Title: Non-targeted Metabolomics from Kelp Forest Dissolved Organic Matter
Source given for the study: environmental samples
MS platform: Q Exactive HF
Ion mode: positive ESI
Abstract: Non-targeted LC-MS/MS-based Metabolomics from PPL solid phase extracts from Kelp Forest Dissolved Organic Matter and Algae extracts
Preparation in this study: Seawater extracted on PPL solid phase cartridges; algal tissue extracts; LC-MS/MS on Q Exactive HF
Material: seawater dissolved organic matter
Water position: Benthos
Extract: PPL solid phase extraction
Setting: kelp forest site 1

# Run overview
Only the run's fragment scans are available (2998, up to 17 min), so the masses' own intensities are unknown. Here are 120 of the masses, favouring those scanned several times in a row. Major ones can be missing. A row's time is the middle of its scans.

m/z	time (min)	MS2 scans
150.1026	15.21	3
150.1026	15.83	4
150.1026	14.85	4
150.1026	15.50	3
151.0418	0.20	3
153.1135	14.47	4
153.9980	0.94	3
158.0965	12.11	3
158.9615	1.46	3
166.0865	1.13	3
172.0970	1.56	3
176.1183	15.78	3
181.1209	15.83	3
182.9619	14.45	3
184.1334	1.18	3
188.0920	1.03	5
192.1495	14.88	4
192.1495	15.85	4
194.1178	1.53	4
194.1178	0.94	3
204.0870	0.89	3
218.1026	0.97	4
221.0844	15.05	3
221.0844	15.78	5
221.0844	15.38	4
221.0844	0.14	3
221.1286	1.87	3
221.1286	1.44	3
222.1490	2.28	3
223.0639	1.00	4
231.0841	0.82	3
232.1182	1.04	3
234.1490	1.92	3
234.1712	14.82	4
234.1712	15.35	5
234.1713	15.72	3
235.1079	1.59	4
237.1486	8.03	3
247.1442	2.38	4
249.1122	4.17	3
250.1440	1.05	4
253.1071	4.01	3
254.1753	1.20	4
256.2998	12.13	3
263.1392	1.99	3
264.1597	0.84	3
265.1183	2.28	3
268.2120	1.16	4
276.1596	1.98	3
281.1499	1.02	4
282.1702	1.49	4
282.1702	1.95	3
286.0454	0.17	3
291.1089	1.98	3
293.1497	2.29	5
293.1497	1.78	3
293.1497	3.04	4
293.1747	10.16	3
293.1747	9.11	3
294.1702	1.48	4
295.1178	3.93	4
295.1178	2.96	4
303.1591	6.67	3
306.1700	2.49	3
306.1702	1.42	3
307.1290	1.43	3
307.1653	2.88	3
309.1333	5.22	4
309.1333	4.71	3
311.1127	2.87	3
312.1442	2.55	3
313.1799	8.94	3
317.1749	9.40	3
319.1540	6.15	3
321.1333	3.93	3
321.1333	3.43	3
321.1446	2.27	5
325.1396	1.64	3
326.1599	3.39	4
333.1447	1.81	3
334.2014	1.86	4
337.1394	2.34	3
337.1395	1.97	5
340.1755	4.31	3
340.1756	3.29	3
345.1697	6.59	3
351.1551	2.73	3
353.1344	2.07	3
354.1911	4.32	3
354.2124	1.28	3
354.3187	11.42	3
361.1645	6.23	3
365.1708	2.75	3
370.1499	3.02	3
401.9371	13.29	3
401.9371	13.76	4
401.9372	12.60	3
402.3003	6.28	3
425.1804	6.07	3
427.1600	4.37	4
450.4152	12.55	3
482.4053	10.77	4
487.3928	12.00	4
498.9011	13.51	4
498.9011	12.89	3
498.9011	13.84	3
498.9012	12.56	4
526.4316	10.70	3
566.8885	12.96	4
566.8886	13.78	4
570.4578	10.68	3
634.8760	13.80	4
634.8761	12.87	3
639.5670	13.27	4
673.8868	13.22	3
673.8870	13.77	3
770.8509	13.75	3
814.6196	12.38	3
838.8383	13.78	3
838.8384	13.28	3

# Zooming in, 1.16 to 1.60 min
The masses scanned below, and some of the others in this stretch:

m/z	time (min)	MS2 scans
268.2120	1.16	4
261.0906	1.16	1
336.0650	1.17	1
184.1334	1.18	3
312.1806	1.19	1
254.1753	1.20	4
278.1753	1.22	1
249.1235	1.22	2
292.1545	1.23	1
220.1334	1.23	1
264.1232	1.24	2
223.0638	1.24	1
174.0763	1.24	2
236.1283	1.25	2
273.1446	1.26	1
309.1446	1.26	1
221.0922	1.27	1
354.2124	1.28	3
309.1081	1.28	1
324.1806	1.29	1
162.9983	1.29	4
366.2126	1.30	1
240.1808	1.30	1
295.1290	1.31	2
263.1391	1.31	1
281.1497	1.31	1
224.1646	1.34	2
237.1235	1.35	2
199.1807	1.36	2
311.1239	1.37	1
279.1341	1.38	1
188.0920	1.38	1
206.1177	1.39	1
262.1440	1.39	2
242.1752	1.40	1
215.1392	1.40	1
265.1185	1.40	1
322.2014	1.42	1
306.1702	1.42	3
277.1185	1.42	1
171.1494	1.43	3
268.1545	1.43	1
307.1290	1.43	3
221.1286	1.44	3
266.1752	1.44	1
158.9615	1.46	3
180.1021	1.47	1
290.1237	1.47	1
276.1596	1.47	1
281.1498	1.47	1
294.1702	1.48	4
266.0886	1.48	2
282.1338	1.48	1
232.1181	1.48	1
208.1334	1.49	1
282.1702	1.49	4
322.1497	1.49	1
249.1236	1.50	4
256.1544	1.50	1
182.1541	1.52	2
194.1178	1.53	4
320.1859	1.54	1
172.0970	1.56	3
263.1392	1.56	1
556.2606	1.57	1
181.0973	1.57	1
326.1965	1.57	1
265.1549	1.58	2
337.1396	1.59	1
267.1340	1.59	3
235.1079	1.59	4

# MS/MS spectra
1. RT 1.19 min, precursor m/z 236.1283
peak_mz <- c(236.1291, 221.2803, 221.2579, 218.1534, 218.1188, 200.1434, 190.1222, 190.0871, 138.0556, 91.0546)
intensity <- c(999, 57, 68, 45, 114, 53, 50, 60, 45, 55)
The ion is C13H18NO3+. Confidence 0.92.
Candidates for C13H17NO3 [M+H]+, with the chance of each: Virosine B, O=C1C=C2CC3C(O)CC2(O1)C1CCCCN31: 14% | 6-(2-hydroxypropyl)-2,4-dimethyl-1,4-benzoxazin-3-one, CC(O)Cc1ccc2c(c1)N(C)C(=O)C(C)O2: 3% | not listed: 83%
Annotated peaks: 91.0546 C7H7+ | 138.0556 C7H8NO2+ (C6H10O lost) | 190.0871 C11H12NO2+ (C2H6O lost) | 190.1222 C12H16NO+ (CH2O2 lost) | 218.1188 C13H16NO2+ (H2O lost) | 236.1291 precursor

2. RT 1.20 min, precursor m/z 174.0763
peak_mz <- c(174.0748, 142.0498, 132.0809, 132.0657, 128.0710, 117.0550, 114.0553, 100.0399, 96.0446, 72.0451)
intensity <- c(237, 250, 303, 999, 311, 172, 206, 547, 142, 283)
The ion is C7H12NO4+. Confidence 1.00.
Annotated peaks: 72.0451 C3H6NO+ | 96.0446 C5H6NO+ (C2H6O3 lost) | 100.0399 C4H6NO2+ (C3H6O2 lost) | 114.0553 C5H8NO2+ (C2H4O2 lost) | 117.0550 C5H9O3+ (C2H3NO lost) | 128.0710 C6H10NO2+ (CH2O2 lost) | 132.0657 C5H10NO3+ (C2H2O lost) | 142.0498 C6H8NO3+ (CH4O lost) | 174.0748 precursor

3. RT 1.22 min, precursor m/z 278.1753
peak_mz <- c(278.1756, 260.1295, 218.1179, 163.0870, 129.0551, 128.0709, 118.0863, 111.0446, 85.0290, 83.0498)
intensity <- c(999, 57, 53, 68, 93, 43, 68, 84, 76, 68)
The ion is C16H24NO3+. Confidence 0.99.
Annotated peaks: 83.0498 C5H7O+ | 85.0290 C4H5O2+ | 111.0446 C6H7O2+ | 118.0863 C5H12NO2+ | 128.0709 C6H10NO2+ | 129.0551 C6H9O3+ | 218.1179 C13H16NO2+ (C3H8O lost) | 278.1756 precursor

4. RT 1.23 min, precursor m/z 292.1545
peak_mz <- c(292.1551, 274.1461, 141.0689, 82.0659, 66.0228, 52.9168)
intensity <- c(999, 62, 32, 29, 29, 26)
Ion formula probably C16H22NO4+.

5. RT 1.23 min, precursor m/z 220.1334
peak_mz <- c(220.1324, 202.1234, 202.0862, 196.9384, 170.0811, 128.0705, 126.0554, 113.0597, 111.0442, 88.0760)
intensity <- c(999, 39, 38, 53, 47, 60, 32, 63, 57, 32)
Ion formula probably C13H18NO2+. Confidence 0.86.
Annotated peaks: 88.0760 C4H10NO+ | 111.0442 C6H7O2+ | 113.0597 C6H9O2+ | 126.0554 C6H8NO2+ (C7H10 lost) | 128.0705 C6H10NO2+ (C7H8 lost) | 202.1234 C13H16NO+ (H2O lost) | 220.1324 precursor

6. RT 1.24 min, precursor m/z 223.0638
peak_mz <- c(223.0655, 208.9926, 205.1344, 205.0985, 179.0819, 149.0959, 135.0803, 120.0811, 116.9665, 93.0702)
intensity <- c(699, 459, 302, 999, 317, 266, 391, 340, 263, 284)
Low-mass fragments fit 135.0803 C9H11O+, 120.0811 C8H10N+, 93.0702 C7H9+.

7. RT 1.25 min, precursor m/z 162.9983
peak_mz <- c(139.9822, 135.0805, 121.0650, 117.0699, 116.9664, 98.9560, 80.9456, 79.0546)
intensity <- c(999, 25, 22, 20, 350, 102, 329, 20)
Reads as inorganic or metal-containing ion. Confidence 0.80.

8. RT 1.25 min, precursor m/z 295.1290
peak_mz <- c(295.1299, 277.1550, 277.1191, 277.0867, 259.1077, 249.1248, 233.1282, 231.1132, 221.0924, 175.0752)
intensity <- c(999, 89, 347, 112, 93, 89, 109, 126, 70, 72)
The ion is C14H19N2O5+. Confidence 0.98.
Annotated peaks: 175.0752 C11H11O2+ | 221.0924 C11H13N2O3+ (C3H6O2 lost) | 231.1132 C13H15N2O2+ (CH2O2 + H2O lost) | 233.1282 C13H17N2O2+ (CH2O3 lost) | 249.1248 C13H17N2O3+ (CH2O2 lost) | 259.1077 C14H15N2O3+ (2 H2O lost) | 277.1191 C14H17N2O4+ (H2O lost) | 295.1299 precursor

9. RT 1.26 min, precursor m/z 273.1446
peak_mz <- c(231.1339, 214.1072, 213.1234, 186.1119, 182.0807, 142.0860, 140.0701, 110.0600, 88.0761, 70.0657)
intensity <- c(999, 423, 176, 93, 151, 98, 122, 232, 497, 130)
The ion is C12H21N2O5+. Confidence 0.99.
Annotated peaks: 70.0657 C4H8N+ | 88.0761 C4H10NO+ | 110.0600 C6H8NO+ | 140.0701 C7H10NO2+ | 142.0860 C7H12NO2+ | 182.0807 C9H12NO3+ (C3H9NO2 lost) | 186.1119 C9H16NO3+ (C3H5NO2 lost) | 213.1234 C10H17N2O3+ (C2H4O2 lost) | 214.1072 C10H16NO4+ (C2H5NO lost) | 231.1339 C10H19N2O4+ (C2H2O lost)

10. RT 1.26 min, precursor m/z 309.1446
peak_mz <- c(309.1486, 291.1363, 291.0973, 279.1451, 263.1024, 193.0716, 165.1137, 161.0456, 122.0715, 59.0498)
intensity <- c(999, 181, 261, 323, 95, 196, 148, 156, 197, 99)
Mass differences fit C2H6O to 263.1024. Low-mass fragments fit 165.1137 C8H13N4+, 122.0715 C6H8N3+.

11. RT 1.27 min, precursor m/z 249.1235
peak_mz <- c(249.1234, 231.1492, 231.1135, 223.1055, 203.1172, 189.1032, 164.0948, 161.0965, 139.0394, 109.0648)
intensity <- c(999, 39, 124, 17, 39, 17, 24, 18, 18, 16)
Ion formula probably C13H17N2O3+. Confidence 0.77.
Annotated peaks: 109.0648 C7H9O+ | 139.0394 C7H7O3+ | 161.0965 C11H13O+ (C2H4N2O2 lost) | 164.0948 C9H12N2O+• | 189.1032 C11H13N2O+ (C2H4O2 lost) | 231.1135 C13H15N2O2+ (H2O lost) | 249.1234 precursor

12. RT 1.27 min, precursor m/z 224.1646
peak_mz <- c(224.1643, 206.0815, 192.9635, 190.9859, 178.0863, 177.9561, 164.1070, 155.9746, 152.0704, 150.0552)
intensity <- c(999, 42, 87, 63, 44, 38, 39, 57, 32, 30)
C13H22NO2+; most likely C13H21NO2 as [M+H]+. No structure assigned.

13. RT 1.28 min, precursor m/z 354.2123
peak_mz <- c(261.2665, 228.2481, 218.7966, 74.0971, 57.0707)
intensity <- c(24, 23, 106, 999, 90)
Low-mass fragments fit 74.0971 C4H12N+. Ranked ion formulas (unconfirmed): C15H32NO8+ 0.35.

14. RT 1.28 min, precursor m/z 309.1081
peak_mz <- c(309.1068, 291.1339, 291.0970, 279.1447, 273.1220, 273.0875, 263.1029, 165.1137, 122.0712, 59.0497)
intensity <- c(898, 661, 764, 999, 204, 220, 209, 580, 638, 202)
The ion is C14H17N2O6+. A better scan would help confirm this.

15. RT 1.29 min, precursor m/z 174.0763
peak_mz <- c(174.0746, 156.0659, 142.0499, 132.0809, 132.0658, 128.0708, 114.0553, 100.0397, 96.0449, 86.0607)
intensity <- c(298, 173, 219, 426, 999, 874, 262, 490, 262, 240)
The ion is C7H12NO4+. Confidence 1.00.
Annotated peaks: 86.0607 C4H8NO+ (C3H4O3 lost) | 96.0449 C5H6NO+ (C2H6O3 lost) | 100.0397 C4H6NO2+ (C3H6O2 lost) | 114.0553 C5H8NO2+ (C2H4O2 lost) | 128.0708 C6H10NO2+ (CH2O2 lost) | 132.0658 C5H10NO3+ (C2H2O lost) | 142.0499 C6H8NO3+ (CH4O lost) | 156.0659 C7H10NO3+ (H2O lost) | 174.0746 precursor

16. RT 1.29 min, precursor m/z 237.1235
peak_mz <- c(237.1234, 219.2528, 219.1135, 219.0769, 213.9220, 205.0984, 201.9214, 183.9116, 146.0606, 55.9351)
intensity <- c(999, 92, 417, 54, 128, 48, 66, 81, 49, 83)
C12H17N2O3+; most likely C12H16N2O3 as [M+H]+. No structure assigned. Confidence 0.71.
Candidates for C12H16N2O3 [M+H]+, with the chance of each: Cyclobarbital, CCC1(C2=CCCCC2)C(=O)NC(=O)NC1=O: 48% | not listed: 52%
Annotated peaks: 146.0606 C9H8NO+ (C3H9NO2 lost) | 205.0984 C11H13N2O2+ (CH4O lost) | 219.1135 C12H15N2O2+ (H2O lost) | 237.1234 precursor

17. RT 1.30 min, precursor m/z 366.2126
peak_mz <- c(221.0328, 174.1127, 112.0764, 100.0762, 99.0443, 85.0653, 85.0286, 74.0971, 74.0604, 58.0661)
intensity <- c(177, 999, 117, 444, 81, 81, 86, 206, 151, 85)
C16H32NO8+; most likely C16H31NO8 as [M+H]+. No structure assigned. Confidence 0.94. Likely class: Organooxygen compounds.
Annotated peaks: 58.0661 C3H8N+ | 74.0604 C3H8NO+ | 74.0971 C4H12N+ | 85.0286 C4H5O2+ | 85.0653 C5H9O+ | 99.0443 C5H7O2+ | 100.0762 C5H10NO+ | 112.0764 C6H10NO+ | 174.1127 C8H16NO3+

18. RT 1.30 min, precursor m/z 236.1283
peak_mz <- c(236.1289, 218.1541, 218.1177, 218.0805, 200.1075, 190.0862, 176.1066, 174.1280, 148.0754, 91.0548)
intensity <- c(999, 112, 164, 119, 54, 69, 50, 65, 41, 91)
The ion is C13H18NO3+. Confidence 0.95.
Annotated peaks: 91.0548 C7H7+ | 148.0754 C9H10NO+ (C4H8O2 lost) | 174.1280 C12H16N+ (CH2O3 lost) | 176.1066 C11H14NO+ (C2H4O2 lost) | 190.0862 C11H12NO2+ (C2H6O lost) | 200.1075 C13H14NO+ (2 H2O lost) | 218.1177 C13H16NO2+ (H2O lost) | 236.1289 precursor

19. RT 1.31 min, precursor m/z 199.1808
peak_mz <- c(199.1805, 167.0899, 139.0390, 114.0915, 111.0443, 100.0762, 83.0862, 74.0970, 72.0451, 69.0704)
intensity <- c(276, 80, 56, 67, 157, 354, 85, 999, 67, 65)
C11H23N2O+; most likely C11H22N2O as [M+H]+. No structure assigned. Confidence 0.92. Likely class: Organic carbonic acids and derivatives.
Candidates for C11H22N2O [M+H]+, with the chance of each: 3-cyclohexyl-1,1-diethylurea, CCN(CC)C(=O)NC1CCCCC1: 20% | not listed: 80%
Annotated peaks: 69.0704 C5H9+ | 72.0451 C3H6NO+ | 74.0970 C4H12N+ | 83.0862 C6H11+ | 100.0762 C5H10NO+ (C6H13N lost) | 114.0915 C6H12NO+ (C5H11N lost) | 199.1805 precursor

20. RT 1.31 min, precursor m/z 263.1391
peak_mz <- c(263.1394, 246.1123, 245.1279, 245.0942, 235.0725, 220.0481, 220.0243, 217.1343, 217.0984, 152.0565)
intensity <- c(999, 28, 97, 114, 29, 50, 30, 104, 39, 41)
Ion formula probably C14H19N2O3+.

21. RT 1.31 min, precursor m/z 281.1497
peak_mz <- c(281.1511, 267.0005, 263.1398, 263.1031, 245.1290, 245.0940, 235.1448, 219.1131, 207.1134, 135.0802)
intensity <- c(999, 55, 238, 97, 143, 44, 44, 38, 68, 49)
The ion is C14H21N2O4+. Confidence 0.91.
Annotated peaks: 135.0802 C9H11O+ | 207.1134 C11H15N2O2+ (C3H6O2 lost) | 219.1131 C12H15N2O2+ (C2H6O2 lost) | 235.1448 C13H19N2O2+ (CH2O2 lost) | 245.1290 C14H17N2O2+ (2 H2O lost) | 263.1398 C14H19N2O3+ (H2O lost) | 281.1511 precursor

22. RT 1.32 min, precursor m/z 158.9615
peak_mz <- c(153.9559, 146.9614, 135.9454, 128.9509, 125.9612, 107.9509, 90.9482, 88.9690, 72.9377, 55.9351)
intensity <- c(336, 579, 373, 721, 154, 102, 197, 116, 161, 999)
Reads as salt cluster ion. Confidence 0.80.

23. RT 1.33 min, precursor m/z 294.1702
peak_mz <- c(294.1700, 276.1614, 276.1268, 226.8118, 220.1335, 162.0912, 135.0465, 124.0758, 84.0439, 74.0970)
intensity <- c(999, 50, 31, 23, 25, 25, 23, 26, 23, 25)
Ion formula probably C16H24NO4+.

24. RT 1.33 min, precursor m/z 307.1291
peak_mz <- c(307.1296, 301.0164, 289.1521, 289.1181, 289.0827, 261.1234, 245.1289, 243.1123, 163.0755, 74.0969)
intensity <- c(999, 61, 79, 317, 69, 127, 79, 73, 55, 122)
C15H19N2O5+; most likely C15H18N2O5 as [M+H]+. No structure assigned. Confidence 0.71.
Annotated peaks: 74.0969 C4H12N+ | 163.0755 C10H11O2+ | 245.1289 C14H17N2O2+ (CH2O3 lost) | 261.1234 C14H17N2O3+ (CH2O2 lost) | 289.1181 C15H17N2O4+ (H2O lost) | 307.1296 precursor

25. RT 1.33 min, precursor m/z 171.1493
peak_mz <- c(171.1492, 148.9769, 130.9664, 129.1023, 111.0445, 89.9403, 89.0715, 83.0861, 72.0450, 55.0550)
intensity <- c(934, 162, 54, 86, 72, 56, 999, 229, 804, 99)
C9H19N2O+; most likely C9H18N2O as [M+H]+. No structure assigned. Confidence 0.88.
Candidates for C9H18N2O [M+H]+, with the chance of each: 3-Cyclohexyl-1,1-dimethylurea, CN(C)C(=O)NC1CCCCC1: 14% | not listed: 86%
Annotated peaks: 55.0550 C4H7+ | 72.0450 C3H6NO+ (C6H13N lost) | 83.0861 C6H11+ (C3H8N2O lost) | 89.0715 C3H9N2O+ (C6H10 lost) | 129.1023 C6H13N2O+ (C3H6 lost) | 171.1492 precursor

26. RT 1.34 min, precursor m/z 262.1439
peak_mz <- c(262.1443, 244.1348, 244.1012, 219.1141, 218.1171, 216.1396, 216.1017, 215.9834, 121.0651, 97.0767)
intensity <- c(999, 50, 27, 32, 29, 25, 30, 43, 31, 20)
The ion is C15H20NO3+. Confidence 1.00.
Candidates for C15H19NO3 [M+H]+, with the chance of each: O=C1CC2C(=CCN3C(=O)CC4CCCCC423)CO1: 15% | COc1ccc2c(c1)CCN1CC(C(=O)O)CCC21: 5% | not listed: 80%
Annotated peaks: 121.0651 C8H9O+ | 216.1017 C13H14NO2+ (C2H6O lost) | 216.1396 C14H18NO+ (CH2O2 lost) | 218.1171 C13H16NO2+ (C2H4O lost) | 244.1348 C15H18NO2+ (H2O lost) | 262.1443 precursor

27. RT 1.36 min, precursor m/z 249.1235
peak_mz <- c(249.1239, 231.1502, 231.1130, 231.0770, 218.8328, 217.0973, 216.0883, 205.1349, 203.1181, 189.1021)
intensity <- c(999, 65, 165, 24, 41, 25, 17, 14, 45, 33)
The ion is C13H17N2O3+. Confidence 0.92.
Annotated peaks: 189.1021 C11H13N2O+ (C2H4O2 lost) | 203.1181 C12H15N2O+ (CH2O2 lost) | 205.1349 C12H17N2O+ (CO2 lost) | 217.0973 C12H13N2O2+ (CH4O lost) | 231.1130 C13H15N2O2+ (H2O lost) | 249.1239 precursor

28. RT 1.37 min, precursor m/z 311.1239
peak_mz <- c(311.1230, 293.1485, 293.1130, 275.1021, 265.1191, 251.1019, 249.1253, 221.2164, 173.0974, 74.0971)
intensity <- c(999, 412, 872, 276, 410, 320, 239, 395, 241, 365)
C14H19N2O6+; most likely C14H18N2O6 as [M+H]+. No structure assigned. Confidence 0.73. Likely class: Carboxylic acids and derivatives.
Candidates for C14H18N2O6 [M+H]+, with the chance of each: O=C(O)CCCCN=CC=C1C=C(C(=O)O)NC(C(=O)O)C1: 39% | Valine-betaxanthin, CC(C)C(N=CC=C1C=C(C(=O)O)NC(C(=O)O)C1)C(=O)O: 6% | O=C(O)CCCNC1=CC(=O)C(NCCCC(=O)O)=CC1=O: 4% | not listed: 51%
Annotated peaks: 74.0971 C4H12N+ | 173.0974 C12H13O+ | 265.1191 C13H17N2O4+ (CH2O2 lost) | 293.1130 C14H17N2O5+ (H2O lost) | 311.1230 precursor

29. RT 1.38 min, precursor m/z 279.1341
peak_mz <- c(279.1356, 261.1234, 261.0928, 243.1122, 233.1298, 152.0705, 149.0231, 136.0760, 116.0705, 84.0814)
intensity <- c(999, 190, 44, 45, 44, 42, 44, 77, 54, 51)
Ion formula probably C14H19N2O4+. Confidence 0.73.
Annotated peaks: 84.0814 C5H10N+ | 116.0705 C5H10NO2+ | 136.0760 C8H10NO+ | 149.0231 C8H5O3+ | 152.0705 C8H10NO2+ | 233.1298 C13H17N2O2+ (CH2O2 lost) | 261.1234 C14H17N2O3+ (H2O lost) | 279.1356 precursor

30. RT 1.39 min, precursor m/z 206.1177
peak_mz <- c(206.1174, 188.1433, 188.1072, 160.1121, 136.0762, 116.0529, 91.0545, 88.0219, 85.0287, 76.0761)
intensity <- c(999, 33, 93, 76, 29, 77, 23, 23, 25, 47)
The ion is C12H16NO2+. Confidence 0.99.
Annotated peaks: 76.0761 C3H10NO+ | 85.0287 C4H5O2+ | 91.0545 C7H7+ | 136.0762 C8H10NO+ (C4H6O lost) | 160.1121 C11H14N+ (CH2O2 lost) | 188.1072 C12H14NO+ (H2O lost) | 206.1174 precursor

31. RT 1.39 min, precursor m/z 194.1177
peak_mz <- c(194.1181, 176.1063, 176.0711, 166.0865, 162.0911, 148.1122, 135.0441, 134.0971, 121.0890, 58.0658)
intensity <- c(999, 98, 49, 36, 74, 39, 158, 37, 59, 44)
The ion is C11H16NO2+. Confidence 1.00.
Annotated peaks: 58.0658 C3H8N+ | 121.0890 C8H11N+• | 134.0971 C9H12N+ (C2H4O2 lost) | 135.0441 C8H7O2+ (C3H9N lost) | 148.1122 C10H14N+ (CH2O2 lost) | 162.0911 C10H12NO+ (CH4O lost) | 166.0865 C9H12NO2+ (C2H4 lost) | 194.1181 precursor

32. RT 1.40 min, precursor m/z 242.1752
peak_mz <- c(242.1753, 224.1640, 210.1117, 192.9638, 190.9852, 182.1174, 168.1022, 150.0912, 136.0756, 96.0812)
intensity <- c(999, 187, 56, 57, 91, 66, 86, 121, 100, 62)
C13H24NO3+; most likely C13H23NO3 as [M+H]+. No structure assigned.

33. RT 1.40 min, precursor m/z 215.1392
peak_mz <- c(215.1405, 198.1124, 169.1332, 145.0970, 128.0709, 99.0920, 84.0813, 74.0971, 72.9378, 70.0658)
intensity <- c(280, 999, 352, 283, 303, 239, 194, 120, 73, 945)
C10H19N2O3+; most likely C10H18N2O3 as [M+H]+. No structure assigned. Confidence 0.93.
Annotated peaks: 70.0658 C4H8N+ | 74.0971 C4H12N+ | 84.0813 C5H10N+ | 99.0920 C5H11N2+ | 128.0709 C6H10NO2+ (C4H9NO lost) | 145.0970 C6H13N2O2+ (C4H6O lost) | 169.1332 C9H17N2O+ (CH2O2 lost) | 198.1124 C10H16NO3+ (NH3 lost) | 215.1405 precursor

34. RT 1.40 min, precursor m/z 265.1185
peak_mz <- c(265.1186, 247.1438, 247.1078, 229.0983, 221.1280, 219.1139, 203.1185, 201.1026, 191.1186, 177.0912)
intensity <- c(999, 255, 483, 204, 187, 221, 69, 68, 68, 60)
The ion is C13H17N2O4+. Confidence 1.00.
Annotated peaks: 177.0912 C11H13O2+ (C2H4N2O2 lost) | 191.1186 C11H15N2O+ (C2H2O3 lost) | 201.1026 C12H13N2O+ (CH2O2 + H2O lost) | 203.1185 C12H15N2O+ (CH2O3 lost) | 219.1139 C12H15N2O2+ (CH2O2 lost) | 221.1280 C12H17N2O2+ (CO2 lost) | 229.0983 C13H13N2O2+ (2 H2O lost) | 247.1078 C13H15N2O3+ (H2O lost) | 265.1186 precursor

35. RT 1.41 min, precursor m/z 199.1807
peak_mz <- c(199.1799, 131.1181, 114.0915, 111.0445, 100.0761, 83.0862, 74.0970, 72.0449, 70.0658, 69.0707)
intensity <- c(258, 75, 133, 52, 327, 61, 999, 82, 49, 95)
C11H23N2O+; most likely C11H22N2O as [M+H]+. No structure assigned. Confidence 0.92. Likely class: Organic carbonic acids and derivatives.
Candidates for C11H22N2O [M+H]+, with the chance of each: 3-cyclohexyl-1,1-diethylurea, CCN(CC)C(=O)NC1CCCCC1: 20% | not listed: 80%
Annotated peaks: 69.0707 C5H9+ | 70.0658 C4H8N+ | 72.0449 C3H6NO+ | 74.0970 C4H12N+ | 83.0862 C6H11+ | 100.0761 C5H10NO+ (C6H13N lost) | 114.0915 C6H12NO+ (C5H11N lost) | 131.1181 C6H15N2O+ (C5H8 lost) | 199.1799 precursor

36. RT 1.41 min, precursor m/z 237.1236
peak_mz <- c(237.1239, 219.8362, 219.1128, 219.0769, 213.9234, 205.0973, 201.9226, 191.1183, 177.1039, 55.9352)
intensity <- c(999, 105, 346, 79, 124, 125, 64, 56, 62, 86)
The ion is C12H17N2O3+. Confidence 0.97.
Annotated peaks: 191.1183 C11H15N2O+ (CH2O2 lost) | 205.0973 C11H13N2O2+ (CH4O lost) | 219.1128 C12H15N2O2+ (H2O lost) | 237.1239 precursor

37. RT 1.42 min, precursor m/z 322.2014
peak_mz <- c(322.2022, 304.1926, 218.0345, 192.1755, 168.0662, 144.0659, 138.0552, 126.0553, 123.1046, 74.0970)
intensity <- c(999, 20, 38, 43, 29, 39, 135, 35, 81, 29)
The ion is C18H28NO4+. Confidence 0.99.
Annotated peaks: 74.0970 C4H12N+ | 126.0553 C6H8NO2+ | 138.0552 C7H8NO2+ | 144.0659 C6H10NO3+ | 168.0662 C8H10NO3+ | 192.1755 C13H22N+ | 322.2022 precursor

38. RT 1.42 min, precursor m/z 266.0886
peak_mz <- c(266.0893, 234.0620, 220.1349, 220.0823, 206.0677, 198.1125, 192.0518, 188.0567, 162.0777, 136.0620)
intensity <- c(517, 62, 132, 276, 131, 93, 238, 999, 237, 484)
C10H12N5O4+; most likely C10H11N5O4 as [M+H]+. No structure assigned. Confidence 0.95. Likely class: Carboxylic acids and derivatives.
Candidates for C10H11N5O4 [M+H]+, with the chance of each: COC(=O)CC(Nc1ncnc2nc[nH]c12)C(=O)O (in silico): 10% | 2-(7H-purin-6-ylamino)pentanedioic acid, O=C(O)CCC(Nc1ncnc2nc[nH]c12)C(=O)O: 4% | not listed: 86%
Annotated peaks: 136.0620 C5H6N5+ | 162.0777 C7H8N5+ | 188.0567 C8H6N5O+ (C2H6O3 lost) | 192.0518 C7H6N5O2+ (C3H6O2 lost) | 206.0677 C8H8N5O2+ (C2H4O2 lost) | 234.0620 C9H8N5O3+ (CH4O lost) | 266.0893 precursor

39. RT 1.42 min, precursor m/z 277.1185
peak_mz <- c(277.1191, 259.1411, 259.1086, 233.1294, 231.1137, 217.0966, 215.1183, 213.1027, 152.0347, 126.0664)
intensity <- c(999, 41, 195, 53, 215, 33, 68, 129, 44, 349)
The ion is C14H17N2O4+. Another ion of the same compound would help confirm this. Confidence 0.95.
Annotated peaks: 152.0347 C7H6NO3+ | 213.1027 C13H13N2O+ (CH2O2 + H2O lost) | 215.1183 C13H15N2O+ (CH2O3 lost) | 231.1137 C13H15N2O2+ (CH2O2 lost) | 233.1294 C13H17N2O2+ (CO2 lost) | 259.1086 C14H15N2O3+ (H2O lost) | 277.1191 precursor

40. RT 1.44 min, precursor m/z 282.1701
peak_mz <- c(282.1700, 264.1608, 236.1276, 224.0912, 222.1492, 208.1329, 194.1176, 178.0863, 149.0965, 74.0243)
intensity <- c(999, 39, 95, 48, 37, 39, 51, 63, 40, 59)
C15H24NO4+; most likely C15H23NO4 as [M+H]+. No structure assigned. Confidence 0.83.
Annotated peaks: 74.0243 C2H4NO2+ | 149.0965 C10H13O+ | 178.0863 C10H12NO2+ | 194.1176 C11H16NO2+ (C4H8O2 lost) | 208.1329 C12H18NO2+ (C3H6O2 lost) | 222.1492 C13H20NO2+ (C2H4O2 lost) | 264.1608 C15H22NO3+ (H2O lost) | 282.1700 precursor

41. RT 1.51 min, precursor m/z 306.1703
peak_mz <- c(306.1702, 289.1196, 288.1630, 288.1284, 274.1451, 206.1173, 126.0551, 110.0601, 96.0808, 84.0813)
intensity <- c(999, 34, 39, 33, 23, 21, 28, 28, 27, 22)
The ion is C17H24NO4+. A better scan would help confirm this.

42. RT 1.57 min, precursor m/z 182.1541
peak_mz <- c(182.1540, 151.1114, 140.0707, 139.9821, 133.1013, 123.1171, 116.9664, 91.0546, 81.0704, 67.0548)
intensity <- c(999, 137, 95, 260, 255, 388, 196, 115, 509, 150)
The ion is C11H20NO+. A better scan would help confirm this. Confidence 0.98.
Annotated peaks: 67.0548 C5H7+ | 81.0704 C6H9+ | 91.0546 C7H7+ | 123.1171 C9H15+ (C2H5NO lost) | 133.1013 C10H13+ | 151.1114 C10H15O+ (CH5N lost) | 182.1540 precursor

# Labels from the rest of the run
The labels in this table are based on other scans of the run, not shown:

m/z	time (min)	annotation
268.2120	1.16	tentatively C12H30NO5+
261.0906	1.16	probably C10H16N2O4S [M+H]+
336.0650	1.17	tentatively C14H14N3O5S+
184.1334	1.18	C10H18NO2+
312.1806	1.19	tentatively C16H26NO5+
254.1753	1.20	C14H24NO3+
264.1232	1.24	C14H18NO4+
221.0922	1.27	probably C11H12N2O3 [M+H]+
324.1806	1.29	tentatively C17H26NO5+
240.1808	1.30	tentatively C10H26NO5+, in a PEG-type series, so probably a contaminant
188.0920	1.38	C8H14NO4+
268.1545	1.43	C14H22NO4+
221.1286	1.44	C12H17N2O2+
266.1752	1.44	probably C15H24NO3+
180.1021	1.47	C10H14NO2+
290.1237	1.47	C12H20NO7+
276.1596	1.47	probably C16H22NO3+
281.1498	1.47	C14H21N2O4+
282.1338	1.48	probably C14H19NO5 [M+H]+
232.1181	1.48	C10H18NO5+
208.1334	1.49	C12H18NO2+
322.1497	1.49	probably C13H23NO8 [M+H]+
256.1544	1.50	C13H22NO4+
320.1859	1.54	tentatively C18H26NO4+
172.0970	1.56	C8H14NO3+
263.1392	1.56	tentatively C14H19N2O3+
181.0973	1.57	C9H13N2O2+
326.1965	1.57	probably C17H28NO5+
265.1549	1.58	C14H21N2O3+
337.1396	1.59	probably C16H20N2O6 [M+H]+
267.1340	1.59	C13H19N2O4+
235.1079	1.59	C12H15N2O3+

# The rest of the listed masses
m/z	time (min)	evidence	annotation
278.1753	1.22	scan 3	C16H24NO3+
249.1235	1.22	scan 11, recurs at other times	tentatively C13H17N2O3+ (perhaps background, or a peak's tail)
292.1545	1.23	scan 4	tentatively C16H22NO4+
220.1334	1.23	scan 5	tentatively C13H18NO2+
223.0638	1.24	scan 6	unassigned
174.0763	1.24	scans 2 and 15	C7H12NO4+
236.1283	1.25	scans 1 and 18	C13H18NO3+
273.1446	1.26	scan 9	C12H21N2O5+
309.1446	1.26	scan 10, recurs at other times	unassigned (perhaps background, or a peak's tail)
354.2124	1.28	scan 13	unassigned
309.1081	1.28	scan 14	probably C14H17N2O6+
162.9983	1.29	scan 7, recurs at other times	probably an inorganic or metal-containing ion (perhaps background, or a peak's tail)
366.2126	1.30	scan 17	probably C16H31NO8 [M+H]+
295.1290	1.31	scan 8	C14H19N2O5+
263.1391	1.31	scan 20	tentatively C14H19N2O3+
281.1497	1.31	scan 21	C14H21N2O4+
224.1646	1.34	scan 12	probably C13H21NO2 [M+H]+
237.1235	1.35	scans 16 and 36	probably C12H16N2O3 [M+H]+
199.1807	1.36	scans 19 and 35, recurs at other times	probably C11H22N2O [M+H]+ (perhaps background, or a peak's tail)
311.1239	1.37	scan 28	probably C14H18N2O6 [M+H]+
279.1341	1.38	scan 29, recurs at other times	tentatively C14H19N2O4+ (perhaps background, or a peak's tail)
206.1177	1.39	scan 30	C12H16NO2+
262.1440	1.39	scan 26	C15H20NO3+
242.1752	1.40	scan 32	probably C13H23NO3 [M+H]+
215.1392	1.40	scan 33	probably C10H18N2O3 [M+H]+
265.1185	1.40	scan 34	C13H17N2O4+
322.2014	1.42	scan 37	C18H28NO4+
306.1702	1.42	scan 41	probably C17H24NO4+
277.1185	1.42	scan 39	probably C14H17N2O4+
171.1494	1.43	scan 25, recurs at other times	probably C9H18N2O [M+H]+ (perhaps background, or a peak's tail)
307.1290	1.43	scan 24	probably C15H18N2O5 [M+H]+
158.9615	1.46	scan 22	probably a salt cluster ion
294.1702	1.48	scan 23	tentatively C16H24NO4+
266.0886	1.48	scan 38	probably C10H11N5O4 [M+H]+
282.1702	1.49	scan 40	probably C15H23NO4 [M+H]+
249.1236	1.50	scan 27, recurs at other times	C13H17N2O3+ (perhaps background, or a peak's tail)
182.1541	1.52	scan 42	probably C11H20NO+
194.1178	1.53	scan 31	C11H16NO2+
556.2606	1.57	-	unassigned